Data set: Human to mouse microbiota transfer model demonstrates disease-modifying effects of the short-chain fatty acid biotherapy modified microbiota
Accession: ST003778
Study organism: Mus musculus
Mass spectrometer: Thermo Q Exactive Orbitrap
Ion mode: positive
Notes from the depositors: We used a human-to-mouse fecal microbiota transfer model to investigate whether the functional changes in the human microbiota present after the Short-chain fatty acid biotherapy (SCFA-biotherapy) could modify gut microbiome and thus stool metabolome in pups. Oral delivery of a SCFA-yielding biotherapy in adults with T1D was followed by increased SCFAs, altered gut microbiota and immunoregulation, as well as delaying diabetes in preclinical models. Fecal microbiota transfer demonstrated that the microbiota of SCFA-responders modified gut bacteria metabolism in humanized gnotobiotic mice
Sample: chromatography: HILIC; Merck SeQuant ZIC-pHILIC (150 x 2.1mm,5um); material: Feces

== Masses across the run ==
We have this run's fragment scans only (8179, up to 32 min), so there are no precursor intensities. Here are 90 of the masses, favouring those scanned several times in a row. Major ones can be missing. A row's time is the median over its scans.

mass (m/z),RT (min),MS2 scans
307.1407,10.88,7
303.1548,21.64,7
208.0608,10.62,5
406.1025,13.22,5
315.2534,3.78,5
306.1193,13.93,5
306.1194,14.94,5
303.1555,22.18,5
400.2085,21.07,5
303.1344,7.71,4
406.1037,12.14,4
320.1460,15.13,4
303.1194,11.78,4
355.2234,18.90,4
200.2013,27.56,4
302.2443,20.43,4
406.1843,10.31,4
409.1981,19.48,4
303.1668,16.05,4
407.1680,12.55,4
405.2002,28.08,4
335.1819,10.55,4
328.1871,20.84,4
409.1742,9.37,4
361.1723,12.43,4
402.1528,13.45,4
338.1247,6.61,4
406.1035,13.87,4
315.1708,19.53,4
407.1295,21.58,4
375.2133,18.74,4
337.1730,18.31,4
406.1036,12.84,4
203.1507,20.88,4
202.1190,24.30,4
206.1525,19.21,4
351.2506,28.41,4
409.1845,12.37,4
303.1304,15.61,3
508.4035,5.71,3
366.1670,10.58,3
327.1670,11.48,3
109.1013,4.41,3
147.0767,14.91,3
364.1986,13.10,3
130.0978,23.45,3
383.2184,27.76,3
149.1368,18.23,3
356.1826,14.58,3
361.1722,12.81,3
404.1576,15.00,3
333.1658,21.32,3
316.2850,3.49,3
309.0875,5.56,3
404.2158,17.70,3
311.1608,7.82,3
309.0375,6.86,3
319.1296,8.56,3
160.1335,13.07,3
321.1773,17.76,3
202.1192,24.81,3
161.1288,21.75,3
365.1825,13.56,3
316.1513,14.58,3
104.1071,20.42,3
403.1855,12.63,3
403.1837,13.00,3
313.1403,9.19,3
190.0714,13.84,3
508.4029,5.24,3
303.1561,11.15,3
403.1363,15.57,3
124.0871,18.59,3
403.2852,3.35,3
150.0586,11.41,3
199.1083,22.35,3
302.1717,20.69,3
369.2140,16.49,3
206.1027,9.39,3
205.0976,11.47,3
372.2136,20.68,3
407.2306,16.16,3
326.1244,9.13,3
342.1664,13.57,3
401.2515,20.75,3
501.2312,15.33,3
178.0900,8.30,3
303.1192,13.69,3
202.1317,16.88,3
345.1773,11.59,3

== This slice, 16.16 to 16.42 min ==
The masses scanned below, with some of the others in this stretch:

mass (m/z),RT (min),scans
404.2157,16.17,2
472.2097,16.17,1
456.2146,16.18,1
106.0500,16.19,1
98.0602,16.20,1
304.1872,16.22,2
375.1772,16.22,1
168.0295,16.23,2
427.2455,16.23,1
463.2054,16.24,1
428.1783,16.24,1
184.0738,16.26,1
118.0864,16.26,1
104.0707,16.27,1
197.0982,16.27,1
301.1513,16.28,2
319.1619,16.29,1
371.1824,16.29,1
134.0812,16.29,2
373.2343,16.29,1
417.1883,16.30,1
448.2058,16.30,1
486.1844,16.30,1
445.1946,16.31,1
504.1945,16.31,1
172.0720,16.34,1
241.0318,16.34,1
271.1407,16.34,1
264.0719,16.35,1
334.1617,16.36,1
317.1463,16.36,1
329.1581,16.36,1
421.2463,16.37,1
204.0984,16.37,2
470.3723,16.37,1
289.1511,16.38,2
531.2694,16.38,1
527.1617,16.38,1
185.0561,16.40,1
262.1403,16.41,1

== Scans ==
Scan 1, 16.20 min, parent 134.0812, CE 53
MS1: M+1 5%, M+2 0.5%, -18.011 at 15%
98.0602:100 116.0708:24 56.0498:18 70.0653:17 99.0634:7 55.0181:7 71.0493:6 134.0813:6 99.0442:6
Likely formula C5H11NO3 ([M+H]+, ion C5H12NO3+). Estimated probability 0.98.
Chance of each structure for C5H11NO3 [M+H]+:
5-amino-4-hydroxypentanoic acid, NCC(O)CCC(=O)O 9%
4-amino-5-hydroxypentanoic acid, NC(CO)CCC(=O)O 5%
something else 86%
Fragment ions:
55.0181 C3H3O+
56.0498 C3H6N+
70.0653 C4H8N+
71.0493 C4H7O+
98.0602 C5H8NO+
99.0442 C5H7O2+
116.0708 C5H10NO2+
134.0813 C5H12NO3+ (precursor)

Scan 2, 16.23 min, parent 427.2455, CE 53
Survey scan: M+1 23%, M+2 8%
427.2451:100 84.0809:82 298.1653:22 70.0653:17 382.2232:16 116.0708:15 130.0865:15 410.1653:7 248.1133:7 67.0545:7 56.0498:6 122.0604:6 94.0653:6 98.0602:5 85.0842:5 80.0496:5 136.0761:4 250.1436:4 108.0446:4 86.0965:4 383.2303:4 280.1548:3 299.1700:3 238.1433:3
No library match. Formula candidates: C22H39N2O2S2+, score 0.34; C21H35N2O7+, score 0.21. Neutral losses: CH3NO to 382.2232. Small ions: 136.0761 C8H10NO+, 130.0865 C6H12NO2+, 122.0604 C7H8NO+, 116.0708 C5H10NO2+, 108.0446 C6H6NO+, 98.0602 C5H8NO+, 94.0653 C6H8N+, 84.0809 C5H10N+, 80.0496 C5H6N+, 70.0653 C4H8N+, 67.0545 C5H7+, 56.0498 C3H6N+.

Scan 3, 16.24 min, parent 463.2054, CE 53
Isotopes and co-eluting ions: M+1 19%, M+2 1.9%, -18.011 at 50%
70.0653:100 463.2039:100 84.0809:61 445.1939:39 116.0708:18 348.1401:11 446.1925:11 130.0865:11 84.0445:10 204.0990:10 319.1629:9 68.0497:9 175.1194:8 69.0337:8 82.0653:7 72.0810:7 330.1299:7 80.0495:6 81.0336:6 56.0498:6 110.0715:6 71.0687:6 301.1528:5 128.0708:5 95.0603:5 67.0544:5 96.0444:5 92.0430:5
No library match. Formula candidates: C18H31N4O10+, score 0.24. Neutral losses: H2O to 445.1939. Small ions: 130.0865 C6H12NO2+, 128.0708 C6H10NO2+, 116.0708 C5H10NO2+, 110.0715 C5H8N3+, 84.0809 C5H10N+, 84.0445 C4H6NO+, 82.0653 C5H8N+, 81.0336 C5H5O+, 80.0495 C5H6N+, 72.0810 C4H10N+, 70.0653 C4H8N+, 69.0337 C4H5O+, 68.0497 C4H6N+, 56.0498 C3H6N+.

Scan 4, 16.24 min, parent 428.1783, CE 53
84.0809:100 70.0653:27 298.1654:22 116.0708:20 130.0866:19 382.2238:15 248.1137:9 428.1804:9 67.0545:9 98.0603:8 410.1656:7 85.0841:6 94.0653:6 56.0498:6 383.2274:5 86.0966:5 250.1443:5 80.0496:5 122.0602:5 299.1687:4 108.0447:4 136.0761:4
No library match. Formula candidates: C16H30NO12+, score 0.54. If C16H30NO12+: assigned ions: 410.1656 C16H28NO11+, 298.1654 C15H24NO5+, 250.1443 C14H20NO3+, 248.1137 C10H18NO6+, 136.0761 C8H10NO+, 130.0866 C6H12NO2+, 122.0602 C7H8NO+, 116.0708 C5H10NO2+, 108.0447 C6H6NO+, 98.0603 C5H8NO+, 94.0653 C6H8N+, 86.0966 C5H12N+, 84.0809 C5H10N+, 80.0496 C5H6N+, 70.0653 C4H8N+, 67.0545 C5H7+, 56.0498 C3H6N+. The spectrum may be mixed.

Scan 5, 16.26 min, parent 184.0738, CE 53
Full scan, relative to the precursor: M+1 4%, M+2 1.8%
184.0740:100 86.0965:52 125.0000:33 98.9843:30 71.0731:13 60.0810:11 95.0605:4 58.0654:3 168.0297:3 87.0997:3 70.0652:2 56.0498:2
Composition C5H15NO4P+; not identified further. Estimated probability 1.00.
Fragment ions:
56.0498 C3H6N+
58.0654 C3H8N+
60.0810 C3H10N+
70.0652 C4H8N+
86.0965 C5H12N+
98.9843 H4O4P+
125.0000 C2H6O4P+
184.0740 C5H15NO4P+ (precursor)

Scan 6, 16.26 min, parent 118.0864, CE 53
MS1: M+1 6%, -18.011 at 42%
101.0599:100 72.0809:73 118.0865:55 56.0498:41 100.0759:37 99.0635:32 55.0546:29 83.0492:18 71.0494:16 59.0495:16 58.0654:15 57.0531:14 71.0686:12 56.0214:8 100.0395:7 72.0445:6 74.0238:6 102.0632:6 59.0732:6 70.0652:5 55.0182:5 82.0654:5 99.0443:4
Composition C5H12NO2+; not identified further. Estimated probability 1.00.
Fragment ions:
55.0182 C3H3O+
55.0546 C4H7+
56.0498 C3H6N+
58.0654 C3H8N+
59.0495 C3H7O+
70.0652 C4H8N+
71.0494 C4H7O+
72.0445 C3H6NO+
72.0809 C4H10N+
74.0238 C2H4NO2+
82.0654 C5H8N+
83.0492 C5H7O+
100.0759 C5H10NO+
101.0599 C5H9O2+
118.0865 C5H12NO2+ (precursor)

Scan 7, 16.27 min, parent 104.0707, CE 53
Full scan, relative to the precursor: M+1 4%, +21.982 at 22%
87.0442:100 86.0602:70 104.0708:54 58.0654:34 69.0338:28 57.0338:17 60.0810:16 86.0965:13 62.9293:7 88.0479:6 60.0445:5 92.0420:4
Likely formula C4H9NO2 ([M+H]+, ion C4H10NO2+). Estimated probability 0.92.
Chance of each structure for C4H9NO2 [M+H]+:
gamma-Aminobutyric acid, NCCCC(=O)O 36%
something else 64%
Fragment ions:
57.0338 C3H5O+
58.0654 C3H8N+
60.0445 C2H6NO+
60.0810 C3H10N+
69.0338 C4H5O+
86.0602 C4H8NO+
87.0442 C4H7O2+
104.0708 C4H10NO2+ (precursor)

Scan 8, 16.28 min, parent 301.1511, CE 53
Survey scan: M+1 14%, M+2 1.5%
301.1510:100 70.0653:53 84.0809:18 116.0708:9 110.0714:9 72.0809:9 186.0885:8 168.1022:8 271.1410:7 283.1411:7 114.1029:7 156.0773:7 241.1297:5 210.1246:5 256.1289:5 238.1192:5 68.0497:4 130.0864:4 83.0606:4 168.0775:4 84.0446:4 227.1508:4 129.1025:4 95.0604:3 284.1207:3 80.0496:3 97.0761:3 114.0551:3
Likely formula C12H20N4O5 ([M+H]+, ion C12H21N4O5+). Estimated probability 0.87.
Fragment ions:
68.0497 C4H6N+
70.0653 C4H8N+
72.0809 C4H10N+
80.0496 C5H6N+
83.0606 C4H7N2+
84.0446 C4H6NO+
84.0809 C5H10N+
95.0604 C5H7N2+
97.0761 C5H9N2+
110.0714 C5H8N3+
114.0551 C5H8NO2+
114.1029 C5H12N3+
116.0708 C5H10NO2+
129.1025 C6H13N2O+
130.0864 C6H12NO2+
156.0773 C6H10N3O2+
168.0775 C7H10N3O2+
168.1022 C9H14NO2+
186.0885 C7H12N3O3+
210.1246 C10H16N3O2+
227.1508 C10H19N4O2+
238.1192 C11H16N3O3+
241.1297 C10H17N4O3+
256.1289 C11H18N3O4+
271.1410 C11H19N4O4+
283.1411 C12H19N4O4+
301.1510 C12H21N4O5+ (precursor)

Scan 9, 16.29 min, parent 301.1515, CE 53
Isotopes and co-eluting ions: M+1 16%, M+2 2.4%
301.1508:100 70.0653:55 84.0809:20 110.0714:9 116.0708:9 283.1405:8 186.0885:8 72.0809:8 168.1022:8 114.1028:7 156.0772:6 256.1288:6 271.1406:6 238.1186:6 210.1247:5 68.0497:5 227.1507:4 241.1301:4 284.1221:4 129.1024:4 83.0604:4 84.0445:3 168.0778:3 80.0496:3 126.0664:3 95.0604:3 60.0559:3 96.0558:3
Likely formula C12H20N4O5 ([M+H]+, ion C12H21N4O5+). Estimated probability 0.87.
Fragment ions:
68.0497 C4H6N+
70.0653 C4H8N+
72.0809 C4H10N+
80.0496 C5H6N+
83.0604 C4H7N2+
84.0445 C4H6NO+
84.0809 C5H10N+
95.0604 C5H7N2+
96.0558 C4H6N3+
110.0714 C5H8N3+
114.1028 C5H12N3+
116.0708 C5H10NO2+
126.0664 C5H8N3O+
129.1024 C6H13N2O+
156.0772 C6H10N3O2+
168.0778 C7H10N3O2+
168.1022 C9H14NO2+
186.0885 C7H12N3O3+
210.1247 C10H16N3O2+
227.1507 C10H19N4O2+
238.1186 C11H16N3O3+
241.1301 C10H17N4O3+
256.1288 C11H18N3O4+
271.1406 C11H19N4O4+
283.1405 C12H19N4O4+
301.1508 C12H21N4O5+ (precursor)

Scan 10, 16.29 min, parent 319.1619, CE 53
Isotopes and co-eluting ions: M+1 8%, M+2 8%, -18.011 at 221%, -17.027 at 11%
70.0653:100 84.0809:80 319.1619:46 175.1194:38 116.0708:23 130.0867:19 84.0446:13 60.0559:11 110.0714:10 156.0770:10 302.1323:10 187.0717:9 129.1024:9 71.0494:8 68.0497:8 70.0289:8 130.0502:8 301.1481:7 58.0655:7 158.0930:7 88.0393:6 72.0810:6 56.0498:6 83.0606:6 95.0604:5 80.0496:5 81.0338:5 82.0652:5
Likely formula C12H22N4O6 ([M+H]+, ion C12H23N4O6+). Estimated probability 0.82.
Fragment ions:
56.0498 C3H6N+
58.0655 C3H8N+
68.0497 C4H6N+
70.0289 C3H4NO+
70.0653 C4H8N+
71.0494 C4H7O+
72.0810 C4H10N+
80.0496 C5H6N+
81.0338 C5H5O+
82.0652 C5H8N+
83.0606 C4H7N2+
84.0446 C4H6NO+
84.0809 C5H10N+
88.0393 C3H6NO2+
95.0604 C5H7N2+
110.0714 C5H8N3+
116.0708 C5H10NO2+
129.1024 C6H13N2O+
130.0502 C5H8NO3+
130.0867 C6H12NO2+
156.0770 C6H10N3O2+
158.0930 C6H12N3O2+
175.1194 C6H15N4O2+
187.0717 C7H11N2O4+
319.1619 C12H23N4O6+ (precursor)

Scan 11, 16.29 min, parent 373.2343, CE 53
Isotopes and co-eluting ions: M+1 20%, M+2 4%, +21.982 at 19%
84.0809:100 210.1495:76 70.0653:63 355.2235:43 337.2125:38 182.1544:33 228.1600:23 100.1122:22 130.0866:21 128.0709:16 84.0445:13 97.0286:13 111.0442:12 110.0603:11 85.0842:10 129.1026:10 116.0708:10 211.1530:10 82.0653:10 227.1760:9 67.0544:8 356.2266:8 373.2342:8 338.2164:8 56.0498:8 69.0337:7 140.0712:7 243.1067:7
Likely formula C18H32N2O6 ([M+H]+, ion C18H33N2O6+). Estimated probability 0.81.
Chance of each structure for C18H32N2O6 [M+H]+:
O=C(O)CCCCC(=O)NCCCCCCNC(=O)CCCCC(=O)O 26%
something else 74%
Fragment ions:
56.0498 C3H6N+
67.0544 C5H7+
69.0337 C4H5O+
70.0653 C4H8N+
82.0653 C5H8N+
84.0445 C4H6NO+
84.0809 C5H10N+
97.0286 C5H5O2+
100.1122 C6H14N+
110.0603 C6H8NO+
111.0442 C6H7O2+
116.0708 C5H10NO2+
128.0709 C6H10NO2+
129.1026 C6H13N2O+
130.0866 C6H12NO2+
140.0712 C7H10NO2+
182.1544 C11H20NO+
210.1495 C12H20NO2+
227.1760 C12H23N2O2+
228.1600 C12H22NO3+
337.2125 C18H29N2O4+
355.2235 C18H31N2O5+
373.2342 C18H33N2O6+ (precursor)

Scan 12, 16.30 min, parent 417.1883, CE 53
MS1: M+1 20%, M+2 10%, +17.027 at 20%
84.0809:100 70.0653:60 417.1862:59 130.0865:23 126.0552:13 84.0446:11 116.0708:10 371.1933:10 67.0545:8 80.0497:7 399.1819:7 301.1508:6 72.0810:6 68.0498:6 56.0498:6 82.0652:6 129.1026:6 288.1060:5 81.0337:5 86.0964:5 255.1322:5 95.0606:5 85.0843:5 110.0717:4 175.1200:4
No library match. Formula candidates: C19H33N2O4S2+, score 0.33; C18H29N2O9+, score 0.26. Small ions: 130.0865 C6H12NO2+, 129.1026 C6H13N2O+, 126.0552 C6H8NO2+, 116.0708 C5H10NO2+, 84.0809 C5H10N+, 84.0446 C4H6NO+, 82.0652 C5H8N+, 80.0497 C5H6N+, 72.0810 C4H10N+, 70.0653 C4H8N+, 68.0498 C4H6N+, 67.0545 C5H7+, 56.0498 C3H6N+.

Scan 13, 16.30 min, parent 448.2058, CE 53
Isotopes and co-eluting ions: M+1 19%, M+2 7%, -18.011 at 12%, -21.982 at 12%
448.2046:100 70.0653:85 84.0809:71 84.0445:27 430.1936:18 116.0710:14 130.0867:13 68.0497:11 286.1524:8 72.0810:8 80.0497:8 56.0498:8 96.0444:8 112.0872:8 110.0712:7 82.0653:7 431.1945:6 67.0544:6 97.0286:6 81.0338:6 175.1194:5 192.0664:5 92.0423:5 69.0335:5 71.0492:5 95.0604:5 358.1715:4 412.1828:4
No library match. Formula candidates: C17H30N5O9+, score 0.22. Small ions: 130.0867 C6H12NO2+, 116.0710 C5H10NO2+, 112.0872 C5H10N3+, 110.0712 C5H8N3+, 97.0286 C5H5O2+, 96.0444 C5H6NO+, 95.0604 C5H7N2+, 84.0809 C5H10N+, 84.0445 C4H6NO+, 82.0653 C5H8N+, 81.0338 C5H5O+, 80.0497 C5H6N+, 72.0810 C4H10N+, 71.0492 C4H7O+, 70.0653 C4H8N+, 69.0335 C4H5O+, 68.0497 C4H6N+, 67.0544 C5H7+, 56.0498 C3H6N+.

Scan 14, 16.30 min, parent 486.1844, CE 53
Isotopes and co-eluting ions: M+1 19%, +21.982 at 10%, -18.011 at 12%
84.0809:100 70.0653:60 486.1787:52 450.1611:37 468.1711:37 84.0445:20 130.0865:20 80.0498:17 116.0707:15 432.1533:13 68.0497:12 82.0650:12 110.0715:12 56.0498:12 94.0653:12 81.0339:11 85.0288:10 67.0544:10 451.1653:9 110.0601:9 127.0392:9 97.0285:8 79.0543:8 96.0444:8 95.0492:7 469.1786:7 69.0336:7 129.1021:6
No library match. No confident formula. Neutral losses: 3 H2O to 432.1533. Small ions: 130.0865 C6H12NO2+, 129.1021 C6H13N2O+, 127.0392 C6H7O3+, 116.0707 C5H10NO2+, 110.0715 C5H8N3+, 110.0601 C6H8NO+, 97.0285 C5H5O2+, 96.0444 C5H6NO+, 95.0492 C6H7O+, 94.0653 C6H8N+, 85.0288 C4H5O2+, 84.0809 C5H10N+, 84.0445 C4H6NO+, 82.0650 C5H8N+, 81.0339 C5H5O+, 80.0498 C5H6N+, 79.0543 C6H7+, 70.0653 C4H8N+, 69.0336 C4H5O+, 68.0497 C4H6N+, 67.0544 C5H7+, 56.0498 C3H6N+.

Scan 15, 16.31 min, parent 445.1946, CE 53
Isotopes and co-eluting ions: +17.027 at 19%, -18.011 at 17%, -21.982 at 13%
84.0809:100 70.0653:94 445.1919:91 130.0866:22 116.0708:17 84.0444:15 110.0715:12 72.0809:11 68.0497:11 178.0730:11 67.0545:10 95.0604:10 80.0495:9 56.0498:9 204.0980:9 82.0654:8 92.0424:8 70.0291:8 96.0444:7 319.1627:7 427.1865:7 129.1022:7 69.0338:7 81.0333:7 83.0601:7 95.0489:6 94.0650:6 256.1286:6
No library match. Formula candidates: C19H25N8O5+, score 0.43; C19H33N4O4S2+, score 0.10. Small ions: 130.0866 C6H12NO2+, 129.1022 C6H13N2O+, 116.0708 C5H10NO2+, 110.0715 C5H8N3+, 96.0444 C5H6NO+, 95.0604 C5H7N2+, 95.0489 C6H7O+, 94.0650 C6H8N+, 84.0809 C5H10N+, 84.0444 C4H6NO+, 83.0601 C4H7N2+, 82.0654 C5H8N+, 81.0333 C5H5O+, 80.0495 C5H6N+, 72.0809 C4H10N+, 70.0653 C4H8N+, 70.0291 C3H4NO+, 69.0338 C4H5O+, 68.0497 C4H6N+, 67.0545 C5H7+, 56.0498 C3H6N+.

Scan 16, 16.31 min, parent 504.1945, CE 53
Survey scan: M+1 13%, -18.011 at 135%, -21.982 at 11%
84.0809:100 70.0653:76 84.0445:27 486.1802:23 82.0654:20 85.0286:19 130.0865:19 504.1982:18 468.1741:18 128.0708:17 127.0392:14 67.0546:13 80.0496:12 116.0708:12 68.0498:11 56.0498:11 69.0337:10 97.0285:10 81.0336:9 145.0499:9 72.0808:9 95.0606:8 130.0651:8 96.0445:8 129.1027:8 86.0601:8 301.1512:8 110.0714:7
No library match. Formula candidates: C18H34NO15+, score 0.57; C19H30N5O11+, score 0.26; C29H31NO5P+, score 0.15. If C18H34NO15+: fragment formulas: 145.0499 C6H9O4+, 130.0865 C6H12NO2+, 130.0651 C9H8N+, 128.0708 C6H10NO2+, 127.0392 C6H7O3+, 116.0708 C5H10NO2+, 97.0285 C5H5O2+, 96.0445 C5H6NO+, 86.0601 C4H8NO+, 85.0286 C4H5O2+, 84.0809 C5H10N+, 84.0445 C4H6NO+, 82.0654 C5H8N+, 81.0336 C5H5O+, 80.0496 C5H6N+, 72.0808 C4H10N+, 70.0653 C4H8N+, 69.0337 C4H5O+, 68.0498 C4H6N+, 67.0546 C5H7+, 56.0498 C3H6N+. Neutral losses: 2 H2O to 468.1741.

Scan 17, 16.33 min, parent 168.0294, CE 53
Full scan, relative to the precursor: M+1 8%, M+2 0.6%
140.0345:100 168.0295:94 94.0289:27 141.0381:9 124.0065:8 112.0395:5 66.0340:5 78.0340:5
Composition C7H6NO4+; not identified further. Estimated probability 1.00.
Fragment ions:
66.0340 C4H4N+
78.0340 C5H4N+
94.0289 C5H4NO+
112.0395 C5H6NO2+
140.0345 C6H6NO3+
168.0295 C7H6NO4+ (precursor)

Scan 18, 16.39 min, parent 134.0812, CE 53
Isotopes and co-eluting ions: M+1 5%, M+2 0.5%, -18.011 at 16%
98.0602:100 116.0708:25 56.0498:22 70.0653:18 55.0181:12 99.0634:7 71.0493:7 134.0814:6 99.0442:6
Likely formula C5H11NO3 ([M+H]+, ion C5H12NO3+). Estimated probability 0.99.
Chance of each structure for C5H11NO3 [M+H]+:
5-amino-4-hydroxypentanoic acid, NCC(O)CCC(=O)O 9%
4-amino-5-hydroxypentanoic acid, NC(CO)CCC(=O)O 5%
something else 86%
Fragment ions:
55.0181 C3H3O+
56.0498 C3H6N+
70.0653 C4H8N+
71.0493 C4H7O+
98.0602 C5H8NO+
99.0442 C5H7O2+
116.0708 C5H10NO2+
134.0814 C5H12NO3+ (precursor)

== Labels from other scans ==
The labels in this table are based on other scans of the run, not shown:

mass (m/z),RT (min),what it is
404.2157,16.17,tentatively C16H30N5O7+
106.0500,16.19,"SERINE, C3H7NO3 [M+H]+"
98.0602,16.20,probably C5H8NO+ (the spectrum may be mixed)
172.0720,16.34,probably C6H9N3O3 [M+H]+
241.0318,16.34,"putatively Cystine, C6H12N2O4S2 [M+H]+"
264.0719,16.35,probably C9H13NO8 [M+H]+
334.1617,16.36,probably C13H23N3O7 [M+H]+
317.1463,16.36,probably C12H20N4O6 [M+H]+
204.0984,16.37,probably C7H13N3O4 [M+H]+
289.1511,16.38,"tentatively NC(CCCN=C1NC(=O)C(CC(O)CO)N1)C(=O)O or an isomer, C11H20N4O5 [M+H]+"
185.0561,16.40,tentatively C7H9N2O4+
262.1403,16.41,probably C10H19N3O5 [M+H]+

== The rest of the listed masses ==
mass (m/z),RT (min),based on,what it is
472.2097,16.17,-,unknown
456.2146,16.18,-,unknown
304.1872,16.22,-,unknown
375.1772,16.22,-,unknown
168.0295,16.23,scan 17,C7H6NO4+
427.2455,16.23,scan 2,unknown
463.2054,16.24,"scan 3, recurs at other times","unknown (perhaps background, or a peak's tail)"
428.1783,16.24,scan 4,unknown
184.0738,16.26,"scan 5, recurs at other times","C5H15NO4P+ (perhaps background, or a peak's tail)"
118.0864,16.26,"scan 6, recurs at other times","C5H12NO2+ (perhaps background, or a peak's tail)"
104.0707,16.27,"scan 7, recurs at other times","probably C4H9NO2 [M+H]+ (perhaps background, or a peak's tail)"
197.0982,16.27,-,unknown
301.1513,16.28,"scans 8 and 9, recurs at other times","probably C12H20N4O5 [M+H]+ (perhaps background, or a peak's tail)"
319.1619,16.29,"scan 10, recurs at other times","probably C12H22N4O6 [M+H]+ (perhaps background, or a peak's tail)"
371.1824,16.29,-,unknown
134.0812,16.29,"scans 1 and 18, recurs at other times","probably C5H11NO3 [M+H]+ (perhaps background, or a peak's tail)"
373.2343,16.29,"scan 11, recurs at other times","probably C18H32N2O6 [M+H]+ (perhaps background, or a peak's tail)"
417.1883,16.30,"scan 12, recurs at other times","unknown (perhaps background, or a peak's tail)"
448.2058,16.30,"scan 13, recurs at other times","unknown (perhaps background, or a peak's tail)"
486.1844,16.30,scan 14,unknown
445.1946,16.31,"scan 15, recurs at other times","unknown (perhaps background, or a peak's tail)"
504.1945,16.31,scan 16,unknown
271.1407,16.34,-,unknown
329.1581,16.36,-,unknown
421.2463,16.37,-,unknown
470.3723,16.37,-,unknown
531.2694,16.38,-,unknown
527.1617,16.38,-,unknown